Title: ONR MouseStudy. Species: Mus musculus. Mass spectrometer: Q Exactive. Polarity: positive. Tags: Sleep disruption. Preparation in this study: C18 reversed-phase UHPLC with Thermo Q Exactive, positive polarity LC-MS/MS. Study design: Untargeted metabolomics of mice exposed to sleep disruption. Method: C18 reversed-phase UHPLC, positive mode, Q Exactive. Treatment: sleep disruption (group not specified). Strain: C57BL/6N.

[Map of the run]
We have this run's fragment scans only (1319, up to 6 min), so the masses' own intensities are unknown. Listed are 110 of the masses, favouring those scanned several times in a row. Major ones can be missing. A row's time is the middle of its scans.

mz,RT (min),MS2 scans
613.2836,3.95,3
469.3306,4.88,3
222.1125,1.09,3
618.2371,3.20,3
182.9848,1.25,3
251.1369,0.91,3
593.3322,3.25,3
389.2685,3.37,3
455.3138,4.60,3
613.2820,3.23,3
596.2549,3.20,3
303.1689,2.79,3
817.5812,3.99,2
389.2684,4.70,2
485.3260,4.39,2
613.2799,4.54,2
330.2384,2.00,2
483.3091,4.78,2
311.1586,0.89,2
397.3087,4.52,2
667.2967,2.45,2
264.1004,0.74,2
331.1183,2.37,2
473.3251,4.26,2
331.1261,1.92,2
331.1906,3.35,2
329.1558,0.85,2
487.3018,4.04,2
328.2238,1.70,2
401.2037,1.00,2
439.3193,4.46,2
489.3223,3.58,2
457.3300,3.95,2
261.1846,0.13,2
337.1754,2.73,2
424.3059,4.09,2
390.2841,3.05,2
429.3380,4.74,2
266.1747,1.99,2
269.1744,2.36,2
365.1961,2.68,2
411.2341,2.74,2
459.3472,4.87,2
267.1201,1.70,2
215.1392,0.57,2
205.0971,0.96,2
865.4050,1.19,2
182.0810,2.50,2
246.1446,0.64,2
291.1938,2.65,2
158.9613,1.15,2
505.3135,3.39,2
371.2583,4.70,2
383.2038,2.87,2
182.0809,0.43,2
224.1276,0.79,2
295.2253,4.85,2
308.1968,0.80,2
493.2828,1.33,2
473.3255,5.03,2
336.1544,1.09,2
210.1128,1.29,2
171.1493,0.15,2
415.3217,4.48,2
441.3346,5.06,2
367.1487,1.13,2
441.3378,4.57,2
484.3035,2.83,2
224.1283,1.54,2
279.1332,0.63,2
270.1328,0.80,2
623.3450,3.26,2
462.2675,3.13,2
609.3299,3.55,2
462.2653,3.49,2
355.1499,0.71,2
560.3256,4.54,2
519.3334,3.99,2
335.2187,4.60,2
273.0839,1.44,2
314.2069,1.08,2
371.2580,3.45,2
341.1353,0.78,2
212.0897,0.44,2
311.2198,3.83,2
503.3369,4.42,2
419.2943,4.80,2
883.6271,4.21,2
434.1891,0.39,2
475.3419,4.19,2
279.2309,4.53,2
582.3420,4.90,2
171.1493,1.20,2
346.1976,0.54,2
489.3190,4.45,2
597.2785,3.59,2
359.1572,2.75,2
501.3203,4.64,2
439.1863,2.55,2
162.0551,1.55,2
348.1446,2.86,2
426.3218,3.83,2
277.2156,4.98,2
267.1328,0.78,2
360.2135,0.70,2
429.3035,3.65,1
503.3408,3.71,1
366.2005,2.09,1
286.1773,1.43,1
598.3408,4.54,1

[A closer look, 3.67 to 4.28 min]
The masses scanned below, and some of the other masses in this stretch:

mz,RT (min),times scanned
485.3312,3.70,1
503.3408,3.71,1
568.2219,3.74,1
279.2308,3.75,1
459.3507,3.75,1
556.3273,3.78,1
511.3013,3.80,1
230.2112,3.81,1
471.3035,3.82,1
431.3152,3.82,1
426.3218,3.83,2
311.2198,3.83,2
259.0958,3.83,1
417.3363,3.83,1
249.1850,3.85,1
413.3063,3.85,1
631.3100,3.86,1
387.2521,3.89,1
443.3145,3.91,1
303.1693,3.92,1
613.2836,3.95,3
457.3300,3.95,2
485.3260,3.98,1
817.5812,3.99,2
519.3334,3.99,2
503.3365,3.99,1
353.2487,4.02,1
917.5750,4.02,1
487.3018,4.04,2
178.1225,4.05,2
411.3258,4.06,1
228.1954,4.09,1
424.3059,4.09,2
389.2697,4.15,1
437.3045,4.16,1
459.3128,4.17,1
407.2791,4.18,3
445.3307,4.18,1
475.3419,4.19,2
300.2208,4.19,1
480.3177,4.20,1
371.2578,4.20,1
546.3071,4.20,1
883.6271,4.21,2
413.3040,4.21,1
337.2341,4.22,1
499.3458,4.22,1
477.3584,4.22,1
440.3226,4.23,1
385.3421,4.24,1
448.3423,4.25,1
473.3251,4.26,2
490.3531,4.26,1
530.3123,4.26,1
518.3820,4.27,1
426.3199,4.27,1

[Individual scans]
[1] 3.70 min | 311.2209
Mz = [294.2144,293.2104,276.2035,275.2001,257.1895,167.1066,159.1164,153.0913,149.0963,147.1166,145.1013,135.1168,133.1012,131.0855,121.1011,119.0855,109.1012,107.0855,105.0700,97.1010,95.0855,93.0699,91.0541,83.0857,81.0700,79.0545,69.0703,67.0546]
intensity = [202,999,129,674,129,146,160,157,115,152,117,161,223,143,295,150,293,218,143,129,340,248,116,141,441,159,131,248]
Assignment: The ion is C18H31O4+. Confidence 1.00. Likely class: Fatty Acyls.
Peak assignments:
- 67.0546 C5H7+
- 69.0703 C5H9+
- 79.0545 C6H7+
- 81.0700 C6H9+
- 83.0857 C6H11+
- 91.0541 C7H7+
- 93.0699 C7H9+
- 95.0855 C7H11+
- 97.1010 C7H13+
- 105.0700 C8H9+
- 107.0855 C8H11+
- 109.1012 C8H13+
- 119.0855 C9H11+
- 131.0855 C10H11+
- 135.1168 C10H15+
- 145.1013 C11H13+
- 147.1166 C11H15+
- 149.0963 C10H13O+
- 153.0913 C9H13O2+
- 159.1164 C12H15+
- 167.1066 C10H15O2+
- 257.1895 C18H25O+ loss of 3 H2O
- 275.2001 C18H27O2+ loss of 2 H2O
- 293.2104 C18H29O3+ loss of H2O

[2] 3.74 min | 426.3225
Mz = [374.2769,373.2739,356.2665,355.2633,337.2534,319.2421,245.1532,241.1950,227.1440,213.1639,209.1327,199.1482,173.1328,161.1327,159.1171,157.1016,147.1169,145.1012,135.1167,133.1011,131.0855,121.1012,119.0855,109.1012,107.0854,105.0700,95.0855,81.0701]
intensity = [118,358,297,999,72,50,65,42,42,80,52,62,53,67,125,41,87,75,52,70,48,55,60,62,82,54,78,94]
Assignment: cholic acid, C24H40O5, [M+NH4]+, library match (level 2). SMILES CC(CCC(=O)O)C1CCC2C3C(O)CC4CC(O)CCC4(C)C3CC(O)C12C.
Peak assignments:
- 81.0701 C6H9+
- 95.0855 C7H11+
- 105.0700 C8H9+
- 107.0854 C8H11+
- 119.0855 C9H11+
- 131.0855 C10H11+
- 135.1167 C10H15+
- 145.1012 C11H13+
- 147.1169 C11H15+
- 157.1016 C12H13+
- 159.1171 C12H15+
- 161.1327 C12H17+
- 173.1328 C13H17+
- 199.1482 C15H19+
- 209.1327 C16H17+
- 213.1639 C16H21+
- 227.1440 C16H19O+
- 337.2534 C24H33O+
- 355.2633 C24H35O2+
- 373.2739 C24H37O3+ loss of 2 H2O + NH3

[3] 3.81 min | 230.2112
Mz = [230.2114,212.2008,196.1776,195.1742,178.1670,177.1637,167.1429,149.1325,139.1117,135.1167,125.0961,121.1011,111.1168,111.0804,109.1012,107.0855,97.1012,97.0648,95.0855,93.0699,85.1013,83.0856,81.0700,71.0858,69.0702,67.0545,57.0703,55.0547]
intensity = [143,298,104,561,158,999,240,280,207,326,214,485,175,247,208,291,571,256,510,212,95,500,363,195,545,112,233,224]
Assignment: The ion is C13H28NO2+. Confidence 0.99.
Peak assignments:
- 55.0547 C4H7+
- 57.0703 C4H9+
- 67.0545 C5H7+
- 69.0702 C5H9+
- 71.0858 C5H11+
- 81.0700 C6H9+
- 83.0856 C6H11+
- 85.1013 C6H13+
- 93.0699 C7H9+
- 95.0855 C7H11+
- 97.0648 C6H9O+
- 97.1012 C7H13+
- 107.0855 C8H11+
- 109.1012 C8H13+
- 111.0804 C7H11O+
- 111.1168 C8H15+
- 125.0961 C8H13O+
- 135.1167 C10H15+
- 149.1325 C11H17+
- 167.1429 C11H19O+
- 177.1637 C13H21+ loss of 2 H2O + NH3
- 195.1742 C13H23O+ loss of H2O + NH3
- 212.2008 C13H26NO+ loss of H2O
- 230.2114 C13H28NO2+ precursor

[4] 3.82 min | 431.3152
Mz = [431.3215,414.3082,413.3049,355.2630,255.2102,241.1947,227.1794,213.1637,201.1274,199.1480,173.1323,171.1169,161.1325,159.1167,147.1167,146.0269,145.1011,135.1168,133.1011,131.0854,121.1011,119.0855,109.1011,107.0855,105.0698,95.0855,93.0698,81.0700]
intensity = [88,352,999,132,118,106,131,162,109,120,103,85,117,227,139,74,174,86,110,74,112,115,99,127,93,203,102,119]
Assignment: [M+H-2H2O]+ of C27H46O6: CC(CCCC(CO)C(=O)O)C1CCC2C3C(O)CC4CC(O)CCC4(C)C3CC(O)C12C, or an isomer much like it. Confidence 0.91. Likely class: Steroids and steroid derivatives.
Peak assignments:
- 81.0700 C6H9+
- 93.0698 C7H9+
- 95.0855 C7H11+
- 105.0698 C8H9+
- 107.0855 C8H11+
- 109.1011 C8H13+
- 119.0855 C9H11+
- 131.0854 C10H11+
- 135.1168 C10H15+
- 145.1011 C11H13+
- 147.1167 C11H15+
- 159.1167 C12H15+
- 161.1325 C12H17+
- 171.1169 C13H15+
- 173.1323 C13H17+
- 199.1480 C15H19+
- 201.1274 C14H17O+
- 213.1637 C16H21+
- 227.1794 C17H23+
- 241.1947 C18H25+
- 255.2102 C19H27+
- 355.2630 C24H35O2+ loss of C3H8O2
- 413.3049 C27H41O3+ loss of H2O
Structure candidates for C27H46O6 [M+H-2H2O]+, most likely first:
- CC(CCCC(CO)C(=O)O)C1CCC2C3C(O)CC4CC(O)CCC4(C)C3CC(O)C12C: 32%
- CC(CCC(O)C(C)C(=O)O)C1CCC2C3C(O)CC4CC(O)CCC4(C)C3CC(O)C12C: 7%
- CC(CC(O)CC(C)C1CCC2C3C(O)CC4CC(O)CCC4(C)C3CC(O)C12C)C(=O)O: 4%
- none of these: 57%

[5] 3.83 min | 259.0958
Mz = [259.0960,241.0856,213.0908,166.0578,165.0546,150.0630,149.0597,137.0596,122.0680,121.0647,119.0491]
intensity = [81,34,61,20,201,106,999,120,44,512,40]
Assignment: Best structure, with high confidence: O-Desmethylangolensin, CC(C(=O)c1ccc(O)cc1O)c1ccc(O)cc1 (C15H14O4, [M+H]+). Confidence 0.97.
Peak assignments:
- 119.0491 C8H7O+
- 121.0647 C8H9O+ (piece *C(C)c1ccc(O)cc1)
- 137.0596 C8H9O2+
- 149.0597 C9H9O2+ (piece *C(=O)C(C)c1ccc(O)cc1)
- 165.0546 C9H9O3+ (piece *C(C)C(=O)c1ccc(O)cc1O)
- 213.0908 C14H13O2+ loss of CH2O2
- 259.0960 C15H15O4+ precursor
Structure candidates for C15H14O4 [M+H]+, most likely first:
- O-Desmethylangolensin, CC(C(=O)c1ccc(O)cc1O)c1ccc(O)cc1: 97%
- none of these: 3%

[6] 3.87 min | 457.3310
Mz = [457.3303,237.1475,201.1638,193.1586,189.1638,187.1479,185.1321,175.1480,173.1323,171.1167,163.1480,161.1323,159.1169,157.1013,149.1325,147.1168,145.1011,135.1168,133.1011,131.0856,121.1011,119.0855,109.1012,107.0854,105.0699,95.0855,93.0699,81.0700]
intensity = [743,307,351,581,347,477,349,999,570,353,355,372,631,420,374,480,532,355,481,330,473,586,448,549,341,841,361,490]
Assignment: The ion is C29H45O4+. Confidence 1.00.
Peak assignments:
- 81.0700 C6H9+
- 93.0699 C7H9+
- 95.0855 C7H11+
- 105.0699 C8H9+
- 107.0854 C8H11+
- 109.1012 C8H13+
- 119.0855 C9H11+
- 131.0856 C10H11+
- 135.1168 C10H15+
- 145.1011 C11H13+
- 147.1168 C11H15+
- 149.1325 C11H17+
- 157.1013 C12H13+
- 159.1169 C12H15+
- 161.1323 C12H17+
- 163.1480 C12H19+
- 171.1167 C13H15+
- 173.1323 C13H17+
- 175.1480 C13H19+
- 185.1321 C14H17+
- 187.1479 C14H19+
- 189.1638 C14H21+
- 193.1586 C13H21O+
- 201.1638 C15H21+
- 237.1475 C14H21O3+
- 457.3303 C29H45O4+ precursor

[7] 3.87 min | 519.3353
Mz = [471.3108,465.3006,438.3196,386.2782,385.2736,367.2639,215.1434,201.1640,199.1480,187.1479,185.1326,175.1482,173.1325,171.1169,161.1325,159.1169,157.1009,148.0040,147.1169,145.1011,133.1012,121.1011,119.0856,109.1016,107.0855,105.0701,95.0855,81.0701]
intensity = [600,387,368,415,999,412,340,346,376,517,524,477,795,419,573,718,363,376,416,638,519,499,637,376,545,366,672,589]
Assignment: C30H47O7+; most likely C30H46O7 as [M+H]+. No structure assigned. Confidence 0.93.
Peak assignments:
- 81.0701 C6H9+
- 95.0855 C7H11+
- 105.0701 C8H9+
- 107.0855 C8H11+
- 109.1016 C8H13+
- 119.0856 C9H11+
- 145.1011 C11H13+
- 147.1169 C11H15+
- 157.1009 C12H13+
- 159.1169 C12H15+
- 161.1325 C12H17+
- 171.1169 C13H15+
- 173.1325 C13H17+
- 175.1482 C13H19+
- 185.1326 C14H17+
- 187.1479 C14H19+
- 199.1480 C15H19+
- 201.1640 C15H21+
- 215.1434 C15H19O+
- 367.2639 C25H35O2+
- 385.2736 C25H37O3+
- 465.3006 C30H41O4+ loss of 3 H2O
- 471.3108 C29H43O5+ loss of CH4O2

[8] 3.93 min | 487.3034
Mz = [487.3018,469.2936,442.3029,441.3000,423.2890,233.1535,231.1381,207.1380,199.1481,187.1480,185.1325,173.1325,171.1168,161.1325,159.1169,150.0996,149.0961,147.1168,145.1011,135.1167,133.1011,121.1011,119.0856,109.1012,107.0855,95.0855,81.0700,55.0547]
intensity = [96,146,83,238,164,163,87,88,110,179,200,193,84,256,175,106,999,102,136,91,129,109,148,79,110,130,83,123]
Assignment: The ion is C29H43O6+. Confidence 1.00.
Peak assignments:
- 55.0547 C4H7+
- 81.0700 C6H9+
- 95.0855 C7H11+
- 107.0855 C8H11+
- 109.1012 C8H13+
- 119.0856 C9H11+
- 135.1167 C10H15+
- 145.1011 C11H13+
- 147.1168 C11H15+
- 149.0961 C10H13O+
- 159.1169 C12H15+
- 161.1325 C12H17+
- 171.1168 C13H15+
- 173.1325 C13H17+
- 185.1325 C14H17+
- 187.1480 C14H19+
- 199.1481 C15H19+
- 207.1380 C13H19O2+
- 231.1381 C15H19O2+
- 233.1535 C15H21O2+
- 423.2890 C28H39O3+ loss of CH2O2 + H2O
- 441.3000 C28H41O4+ loss of CH2O2
- 469.2936 C29H41O5+ loss of H2O
- 487.3018 C29H43O6+ precursor

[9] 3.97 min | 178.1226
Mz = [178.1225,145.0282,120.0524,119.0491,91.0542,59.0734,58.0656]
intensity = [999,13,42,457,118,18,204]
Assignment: The ion is C11H16NO+. Confidence 1.00.
Peak assignments:
- 58.0656 C3H8N+
- 91.0542 C7H7+ loss of C4H9NO
- 119.0491 C8H7O+ loss of C3H9N
- 178.1225 C11H16NO+ precursor
Structure candidates for C11H16NO [M]+, most likely first:
- (3-formylphenyl)methyl-trimethylazanium, C[N+](C)(C)Cc1cccc(C=O)c1: 34%
- (2-formylphenyl)methyl-trimethylazanium, C[N+](C)(C)Cc1ccccc1C=O: 27%
- trimethyl(phenacyl)azanium, C[N+](C)(C)CC(=O)c1ccccc1: 16%
- (4-formylphenyl)methyl-trimethylazanium, C[N+](C)(C)Cc1ccc(C=O)cc1: 4%
- none of these: 19%

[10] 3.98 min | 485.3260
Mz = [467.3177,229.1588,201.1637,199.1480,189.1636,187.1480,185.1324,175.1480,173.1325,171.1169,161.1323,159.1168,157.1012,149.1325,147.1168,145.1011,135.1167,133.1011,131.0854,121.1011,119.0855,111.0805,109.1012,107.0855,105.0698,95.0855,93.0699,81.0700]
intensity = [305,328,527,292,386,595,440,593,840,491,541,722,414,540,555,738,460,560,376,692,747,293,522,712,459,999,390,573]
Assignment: Level 3: related to the [M+H]+ ion of 3-O-Acetyl-16alpha-hydroxytrametenolic acid, CC(=O)OC1CCC2(C)C3=C(CCC2C1(C)C)C1(C)CC(O)C(C(CCC=C(C)C)C(=O)O)C1(C)CC3, with -C2H6 (-30.0470 Da). That gives C30H44O5 ([M+H]+). The scaffold is a hypothesis.
Peak assignments:
- 81.0700 C6H9+
- 93.0699 C7H9+
- 95.0855 C7H11+
- 105.0698 C8H9+
- 107.0855 C8H11+
- 109.1012 C8H13+
- 119.0855 C9H11+
- 131.0854 C10H11+
- 135.1167 C10H15+
- 145.1011 C11H13+
- 147.1168 C11H15+
- 149.1325 C11H17+
- 157.1012 C12H13+
- 159.1168 C12H15+
- 161.1323 C12H17+
- 171.1169 C13H15+
- 173.1325 C13H17+
- 175.1480 C13H19+
- 185.1324 C14H17+
- 187.1480 C14H19+
- 189.1636 C14H21+
- 199.1480 C15H19+
- 201.1637 C15H21+

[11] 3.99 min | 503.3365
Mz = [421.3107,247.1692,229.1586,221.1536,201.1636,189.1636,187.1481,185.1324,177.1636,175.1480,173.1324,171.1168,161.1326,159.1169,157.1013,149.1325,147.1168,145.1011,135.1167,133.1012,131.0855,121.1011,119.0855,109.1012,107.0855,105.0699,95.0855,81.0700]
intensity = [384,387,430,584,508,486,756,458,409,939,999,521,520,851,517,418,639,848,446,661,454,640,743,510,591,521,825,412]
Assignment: [M+H]+ of C30H46O6. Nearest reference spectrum ilexgeninA, CC1CCC2(C(=O)O)CCC3(C)C(=CCC4C5(C)CCC(O)C(C)(C(=O)O)C5CCC43C)C2C1(C)O; the fit is partial, so an isomer is as likely.
Peak assignments:
- 81.0700 C6H9+
- 95.0855 C7H11+
- 105.0699 C8H9+
- 107.0855 C8H11+
- 109.1012 C8H13+
- 119.0855 C9H11+
- 131.0855 C10H11+
- 135.1167 C10H15+
- 145.1011 C11H13+
- 147.1168 C11H15+
- 149.1325 C11H17+
- 157.1013 C12H13+
- 159.1169 C12H15+
- 161.1326 C12H17+
- 171.1168 C13H15+
- 173.1324 C13H17+
- 175.1480 C13H19+
- 177.1636 C13H21+
- 185.1324 C14H17+
- 187.1481 C14H19+
- 189.1636 C14H21+
- 201.1636 C15H21+
- 221.1536 C14H21O2+
- 247.1692 C16H23O2+
- 421.3107 C29H41O2+

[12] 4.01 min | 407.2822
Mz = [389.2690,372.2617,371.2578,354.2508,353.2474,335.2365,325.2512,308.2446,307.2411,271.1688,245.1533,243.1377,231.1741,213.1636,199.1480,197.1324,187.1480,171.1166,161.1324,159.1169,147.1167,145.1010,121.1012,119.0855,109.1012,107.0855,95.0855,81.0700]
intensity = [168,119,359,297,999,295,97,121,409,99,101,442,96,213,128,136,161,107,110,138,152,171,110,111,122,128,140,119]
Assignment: Likely 3-alpha-7-beta-12-keto, CC(CCC(=O)O)C1CCC2C3C(O)CC4CC(O)CCC4(C)C3CC(=O)C12C (C24H38O5, [M+H]+). Confidence 0.74.
Peak assignments:
- 81.0700 C6H9+
- 95.0855 C7H11+
- 107.0855 C8H11+
- 109.1012 C8H13+
- 119.0855 C9H11+
- 145.1010 C11H13+
- 147.1167 C11H15+
- 159.1169 C12H15+
- 161.1324 C12H17+
- 171.1166 C13H15+
- 187.1480 C14H19+
- 197.1324 C15H17+
- 199.1480 C15H19+
- 213.1636 C16H21+
- 231.1741 C16H23O+
- 245.1533 C16H21O2+
- 307.2411 C23H31+
- 325.2512 C23H33O+
- 335.2365 C24H31O+
- 353.2474 C24H33O2+ loss of 3 H2O
- 371.2578 C24H35O3+ loss of 2 H2O
- 389.2690 C24H37O4+ loss of H2O
Structure candidates for C24H38O5 [M+H]+, most likely first:
- 3-alpha-7-beta-12-keto, CC(CCC(=O)O)C1CCC2C3C(O)CC4CC(O)CCC4(C)C3CC(=O)C12C: 74%
- none of these: 26%

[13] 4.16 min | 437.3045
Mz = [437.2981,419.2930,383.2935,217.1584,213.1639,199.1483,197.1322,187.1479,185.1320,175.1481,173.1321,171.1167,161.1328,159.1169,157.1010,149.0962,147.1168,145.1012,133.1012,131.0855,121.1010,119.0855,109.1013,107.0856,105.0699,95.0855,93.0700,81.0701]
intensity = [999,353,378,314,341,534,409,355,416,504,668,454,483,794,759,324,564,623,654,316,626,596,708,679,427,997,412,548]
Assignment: Precursor loses H2O to 419.2930. Small ions: 173.1321 C13H17+, 171.1167 C13H15+, 161.1328 C12H17+, 159.1169 C12H15+, 157.1010 C12H13+, 147.1168 C11H15+, 145.1012 C11H13+, 131.0855 C10H11+, 119.0855 C9H11+, 109.1013 C8H13+, 107.0856 C8H11+, 105.0699 C8H9+, 95.0855 C7H11+, 93.0700 C7H9+, 81.0701 C6H9+.

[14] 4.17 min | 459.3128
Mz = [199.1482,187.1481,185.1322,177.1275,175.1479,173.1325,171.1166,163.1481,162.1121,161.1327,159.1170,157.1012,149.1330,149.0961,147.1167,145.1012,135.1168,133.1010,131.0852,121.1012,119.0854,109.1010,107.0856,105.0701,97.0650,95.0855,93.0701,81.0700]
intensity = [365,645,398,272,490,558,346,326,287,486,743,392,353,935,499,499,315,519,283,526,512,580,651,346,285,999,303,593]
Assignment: C28H43O5+; most likely C28H42O5 as [M+H]+. No structure assigned. Confidence 0.74.
Peak assignments:
- 81.0700 C6H9+
- 93.0701 C7H9+
- 95.0855 C7H11+
- 97.0650 C6H9O+
- 105.0701 C8H9+
- 107.0856 C8H11+
- 109.1010 C8H13+
- 119.0854 C9H11+
- 131.0852 C10H11+
- 135.1168 C10H15+
- 145.1012 C11H13+
- 147.1167 C11H15+
- 149.0961 C10H13O+
- 149.1330 C11H17+
- 157.1012 C12H13+
- 159.1170 C12H15+
- 161.1327 C12H17+
- 163.1481 C12H19+
- 171.1166 C13H15+
- 173.1325 C13H17+
- 175.1479 C13H19+
- 177.1275 C12H17O+
- 185.1322 C14H17+
- 187.1481 C14H19+
- 199.1482 C15H19+

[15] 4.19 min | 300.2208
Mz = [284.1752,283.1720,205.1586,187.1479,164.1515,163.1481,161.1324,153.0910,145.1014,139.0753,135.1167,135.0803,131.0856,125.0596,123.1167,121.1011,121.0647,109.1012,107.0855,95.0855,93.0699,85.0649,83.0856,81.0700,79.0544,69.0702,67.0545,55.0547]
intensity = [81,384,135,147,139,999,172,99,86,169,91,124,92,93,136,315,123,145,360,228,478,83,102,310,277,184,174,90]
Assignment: Small ions: 163.1481 C12H19+, 135.1167 C10H15+, 123.1167 C9H15+, 109.1012 C8H13+, 107.0855 C8H11+, 95.0855 C7H11+, 93.0699 C7H9+, 85.0649 C5H9O+, 83.0856 C6H11+, 81.0700 C6H9+, 79.0544 C6H7+, 69.0702 C5H9+, 67.0545 C5H7+, 55.0547 C4H7+.

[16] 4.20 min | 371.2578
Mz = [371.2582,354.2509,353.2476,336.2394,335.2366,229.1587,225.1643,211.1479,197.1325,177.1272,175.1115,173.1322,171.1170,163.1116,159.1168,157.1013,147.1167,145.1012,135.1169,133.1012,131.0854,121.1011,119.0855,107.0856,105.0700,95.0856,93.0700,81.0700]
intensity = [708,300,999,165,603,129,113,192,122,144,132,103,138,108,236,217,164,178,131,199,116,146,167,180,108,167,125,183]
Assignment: Elutes with scan 12, and the two masses fit one molecule, C24H38O5, as [M+H]+ there and [M+H-2H2O]+ here. The ion is then C24H35O3+.
Peak assignments:
- 81.0700 C6H9+
- 93.0700 C7H9+
- 95.0856 C7H11+
- 105.0700 C8H9+
- 107.0856 C8H11+
- 119.0855 C9H11+
- 131.0854 C10H11+
- 135.1169 C10H15+
- 145.1012 C11H13+
- 147.1167 C11H15+
- 157.1013 C12H13+
- 159.1168 C12H15+
- 163.1116 C11H15O+
- 171.1170 C13H15+
- 173.1322 C13H17+
- 175.1115 C12H15O+
- 177.1272 C12H17O+
- 197.1325 C15H17+
- 211.1479 C16H19+
- 225.1643 C17H21+
- 229.1587 C16H21O+
- 335.2366 C24H31O+ loss of 2 H2O
- 353.2476 C24H33O2+ loss of H2O
- 371.2582 C24H35O3+ precursor
Structure candidates for C24H38O5 [M+H-2H2O]+, most likely first:
- CC(CCC(=O)O)C1CCC2C3C(=CC(O)C12C)C1(C)CCC(O)CC1CC3O: 12%
- CC(CCC(=O)O)C1CCC2C3C(=O)C(O)C4CC(O)CCC4(C)C3CCC12C: 10%
- CC(CCC(=O)O)C1CCC2C3C(O)C=C4CC(O)CCC4(C)C3C(O)CC12C: 3%
- none of these: 75%

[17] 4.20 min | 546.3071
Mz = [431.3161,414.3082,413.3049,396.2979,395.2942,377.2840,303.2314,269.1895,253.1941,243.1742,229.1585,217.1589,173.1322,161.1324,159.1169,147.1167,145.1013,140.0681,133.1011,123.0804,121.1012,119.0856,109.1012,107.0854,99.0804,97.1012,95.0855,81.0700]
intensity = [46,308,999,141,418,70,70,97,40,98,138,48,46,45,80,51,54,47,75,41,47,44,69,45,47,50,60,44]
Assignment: Tentative composition C27H48NO8S+.

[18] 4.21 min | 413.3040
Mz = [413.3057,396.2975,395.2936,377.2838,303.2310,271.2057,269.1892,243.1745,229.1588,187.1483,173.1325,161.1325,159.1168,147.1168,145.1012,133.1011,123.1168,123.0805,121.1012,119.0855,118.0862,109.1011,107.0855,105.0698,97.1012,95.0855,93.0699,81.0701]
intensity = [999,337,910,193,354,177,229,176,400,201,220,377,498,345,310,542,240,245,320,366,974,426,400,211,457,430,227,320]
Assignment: The ion is C27H41O3+. Confidence 0.92.
Peak assignments:
- 81.0701 C6H9+
- 93.0699 C7H9+
- 95.0855 C7H11+
- 97.1012 C7H13+
- 105.0698 C8H9+
- 107.0855 C8H11+
- 109.1011 C8H13+
- 119.0855 C9H11+
- 123.0805 C8H11O+
- 123.1168 C9H15+
- 145.1012 C11H13+
- 147.1168 C11H15+
- 159.1168 C12H15+
- 161.1325 C12H17+
- 173.1325 C13H17+
- 187.1483 C14H19+
- 229.1588 C16H21O+
- 243.1745 C17H23O+
- 269.1892 C19H25O+
- 271.2057 C19H27O+
- 303.2310 C20H31O2+
- 377.2838 C27H37O+ loss of 2 H2O
- 395.2936 C27H39O2+ loss of H2O
- 413.3057 C27H41O3+ precursor

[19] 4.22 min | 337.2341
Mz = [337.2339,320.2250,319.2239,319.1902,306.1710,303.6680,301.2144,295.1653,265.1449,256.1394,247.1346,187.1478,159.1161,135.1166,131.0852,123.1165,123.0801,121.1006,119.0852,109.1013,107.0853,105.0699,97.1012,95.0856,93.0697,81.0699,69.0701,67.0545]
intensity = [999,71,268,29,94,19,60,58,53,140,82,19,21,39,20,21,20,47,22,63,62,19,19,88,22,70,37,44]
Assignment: C18H34NaO4+; most likely C18H34O4 as [M+Na]+. No structure assigned. Confidence 0.71.
Peak assignments:
- 67.0545 C5H7+
- 69.0701 C5H9+
- 81.0699 C6H9+
- 93.0697 C7H9+
- 95.0856 C7H11+
- 97.1012 C7H13+
- 105.0699 C8H9+
- 107.0853 C8H11+
- 109.1013 C8H13+
- 119.0852 C9H11+
- 123.0801 C8H11O+
- 123.1165 C9H15+
- 131.0852 C10H11+
- 135.1166 C10H15+
- 159.1161 C12H15+
- 319.2239 C18H32NaO3+ loss of H2O
- 337.2339 C18H34NaO4+ precursor

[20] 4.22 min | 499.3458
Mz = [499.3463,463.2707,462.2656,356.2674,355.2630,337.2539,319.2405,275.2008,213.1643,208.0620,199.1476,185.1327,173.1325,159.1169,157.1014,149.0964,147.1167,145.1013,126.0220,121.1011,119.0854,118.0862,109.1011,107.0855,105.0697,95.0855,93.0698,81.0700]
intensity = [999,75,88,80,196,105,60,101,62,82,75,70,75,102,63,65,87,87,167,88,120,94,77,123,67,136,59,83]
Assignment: Small ions: 173.1325 C13H17+, 159.1169 C12H15+, 157.1014 C12H13+, 149.0964 C10H13O+, 147.1167 C11H15+, 145.1013 C11H13+, 119.0854 C9H11+, 118.0862 C5H12NO2+, 109.1011 C8H13+, 107.0855 C8H11+, 105.0697 C8H9+, 95.0855 C7H11+, 93.0698 C7H9+, 81.0700 C6H9+.

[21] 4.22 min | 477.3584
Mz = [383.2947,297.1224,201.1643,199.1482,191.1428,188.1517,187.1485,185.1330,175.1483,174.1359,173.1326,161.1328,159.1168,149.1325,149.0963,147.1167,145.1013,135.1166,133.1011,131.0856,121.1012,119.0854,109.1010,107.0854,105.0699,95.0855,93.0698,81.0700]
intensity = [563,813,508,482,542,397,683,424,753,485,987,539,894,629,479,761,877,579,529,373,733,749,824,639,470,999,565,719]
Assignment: Tentative composition C29H49O5+. This ion alone may not settle the call. Confidence 0.79.
Peak assignments:
- 81.0700 C6H9+
- 93.0698 C7H9+
- 95.0855 C7H11+
- 105.0699 C8H9+
- 107.0854 C8H11+
- 109.1010 C8H13+
- 119.0854 C9H11+
- 131.0856 C10H11+
- 135.1166 C10H15+
- 145.1013 C11H13+
- 147.1167 C11H15+
- 149.0963 C10H13O+
- 149.1325 C11H17+
- 159.1168 C12H15+
- 161.1328 C12H17+
- 173.1326 C13H17+
- 175.1483 C13H19+
- 185.1330 C14H17+
- 187.1485 C14H19+
- 191.1428 C13H19O+
- 199.1482 C15H19+
- 201.1643 C15H21+
- 383.2947 C26H39O2+

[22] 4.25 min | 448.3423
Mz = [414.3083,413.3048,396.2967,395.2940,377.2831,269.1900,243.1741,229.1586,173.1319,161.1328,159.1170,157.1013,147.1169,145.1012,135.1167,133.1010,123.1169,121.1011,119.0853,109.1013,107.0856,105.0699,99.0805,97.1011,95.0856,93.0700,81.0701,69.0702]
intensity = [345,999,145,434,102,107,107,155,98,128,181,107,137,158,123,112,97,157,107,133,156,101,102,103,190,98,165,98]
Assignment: [M+NH4]+ of C27H42O4; a weak lead is CC(CCCC(C)C1CCC2C3C(O)CC4=CC(=O)CCC4(C)C3CCC12C)C(=O)O or something close to it. Confidence 0.58. Likely class: Steroids and steroid derivatives.
Peak assignments:
- 69.0702 C5H9+
- 81.0701 C6H9+
- 93.0700 C7H9+
- 95.0856 C7H11+
- 97.1011 C7H13+
- 99.0805 C6H11O+
- 105.0699 C8H9+
- 107.0856 C8H11+
- 109.1013 C8H13+
- 119.0853 C9H11+
- 123.1169 C9H15+
- 135.1167 C10H15+
- 145.1012 C11H13+
- 147.1169 C11H15+
- 157.1013 C12H13+
- 159.1170 C12H15+
- 161.1328 C12H17+
- 173.1319 C13H17+
- 229.1586 C16H21O+
- 243.1741 C17H23O+
- 377.2831 C27H37O+
- 395.2940 C27H39O2+ loss of 2 H2O + NH3
- 413.3048 C27H41O3+ loss of H2O + NH3
Structure candidates for C27H42O4 [M+NH4]+, most likely first:
- CC(CCCC(C)C1CCC2C3C(O)CC4=CC(=O)CCC4(C)C3CCC12C)C(=O)O: 28%
- none of these: 72%

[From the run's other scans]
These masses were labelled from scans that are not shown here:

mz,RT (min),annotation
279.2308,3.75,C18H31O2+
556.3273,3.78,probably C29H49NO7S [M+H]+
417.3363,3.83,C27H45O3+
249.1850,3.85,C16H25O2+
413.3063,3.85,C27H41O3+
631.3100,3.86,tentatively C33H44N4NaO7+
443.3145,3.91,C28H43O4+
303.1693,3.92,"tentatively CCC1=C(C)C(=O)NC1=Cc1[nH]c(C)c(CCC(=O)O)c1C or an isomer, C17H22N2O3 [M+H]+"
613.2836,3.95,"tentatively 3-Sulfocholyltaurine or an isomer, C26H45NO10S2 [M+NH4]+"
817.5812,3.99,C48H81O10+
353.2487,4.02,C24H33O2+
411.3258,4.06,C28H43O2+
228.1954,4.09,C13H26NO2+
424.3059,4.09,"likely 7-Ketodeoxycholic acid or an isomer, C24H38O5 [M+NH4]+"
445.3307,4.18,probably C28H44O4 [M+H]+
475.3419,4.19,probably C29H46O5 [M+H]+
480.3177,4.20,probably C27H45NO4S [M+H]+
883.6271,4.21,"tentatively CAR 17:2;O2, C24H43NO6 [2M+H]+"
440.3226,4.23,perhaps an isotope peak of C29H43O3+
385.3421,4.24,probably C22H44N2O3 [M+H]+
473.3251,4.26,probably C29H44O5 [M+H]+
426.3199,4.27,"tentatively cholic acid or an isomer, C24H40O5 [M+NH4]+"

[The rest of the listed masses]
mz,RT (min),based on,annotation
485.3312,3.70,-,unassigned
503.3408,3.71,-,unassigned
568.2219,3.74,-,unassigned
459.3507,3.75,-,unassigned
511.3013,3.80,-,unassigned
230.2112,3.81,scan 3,C13H28NO2+
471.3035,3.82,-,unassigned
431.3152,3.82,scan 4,"CC(CCCC(CO)C(=O)O)C1CCC2C3C(O)CC4CC(O)CCC4(C)C3CC(O)C12C or an isomer, C27H46O6 [M+H-2H2O]+"
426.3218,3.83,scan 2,"putatively cholic acid, C24H40O5 [M+NH4]+"
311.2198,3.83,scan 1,C18H31O4+
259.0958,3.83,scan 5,"O-Desmethylangolensin, C15H14O4 [M+H]+"
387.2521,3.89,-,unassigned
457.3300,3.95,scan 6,C29H45O4+
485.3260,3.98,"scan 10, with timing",probably [M+H-H2O]+ of the molecule that gives 503.3365 (tentatively ilexgeninA or an isomer)
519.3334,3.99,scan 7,probably C30H46O7 [M+H]+
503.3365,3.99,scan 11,"tentatively ilexgeninA or an isomer, C30H46O6 [M+H]+"
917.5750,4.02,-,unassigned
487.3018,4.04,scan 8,C29H43O6+
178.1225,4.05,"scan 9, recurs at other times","C11H16NO+ (perhaps background, or a peak's tail)"
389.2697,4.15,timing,probably [M+H-H2O]+ of the molecule that gives 407.2791 (likely 3-alpha-7-beta-12-keto)
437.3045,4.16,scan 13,unassigned
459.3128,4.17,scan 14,probably C28H42O5 [M+H]+
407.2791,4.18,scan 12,"likely 3-alpha-7-beta-12-keto, C24H38O5 [M+H]+"
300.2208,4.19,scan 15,unassigned
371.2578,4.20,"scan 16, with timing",probably [M+H-2H2O]+ of the molecule that gives 407.2791 (likely 3-alpha-7-beta-12-keto)
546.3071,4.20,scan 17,tentatively C27H48NO8S+
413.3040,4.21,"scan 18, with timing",probably [M+H-H2O]+ of the molecule that gives 448.3423 (C27H42O4)
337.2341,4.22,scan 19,probably C18H34O4 [M+Na]+
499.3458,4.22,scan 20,unassigned
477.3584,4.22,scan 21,tentatively C29H49O5+
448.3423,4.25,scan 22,"tentatively CC(CCCC(C)C1CCC2C3C(O)CC4=CC(=O)CCC4(C)C3CCC12C)C(=O)O or an isomer, C27H42O4 [M+NH4]+"
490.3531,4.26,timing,probably [M+NH4]+ of the molecule that gives 473.3251 (C29H44O5)
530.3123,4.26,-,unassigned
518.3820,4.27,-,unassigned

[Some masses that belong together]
- At 3.99 min, 2 masses probably come from one molecule, tentatively ilexgeninA or an isomer (C30H46O6): 503.3365 [M+H]+ and 485.3260 [M+H-H2O]+.
- At 4.18 min, 3 masses probably come from one molecule, likely 3-alpha-7-beta-12-keto (C24H38O5): 407.2791 [M+H]+, 389.2697 [M+H-H2O]+ and 371.2578 [M+H-2H2O]+.
- At 4.25 min, 2 masses probably come from one molecule, tentatively CC(CCCC(C)C1CCC2C3C(O)CC4=CC(=O)CCC4(C)C3CCC12C)C(=O)O or an isomer (C27H42O4): 448.3423 [M+NH4]+ and 413.3040 [M+H-H2O]+.
- At 4.26 min, 2 masses probably come from one molecule, C29H44O5: 473.3251 [M+H]+ and 490.3531 [M+NH4]+.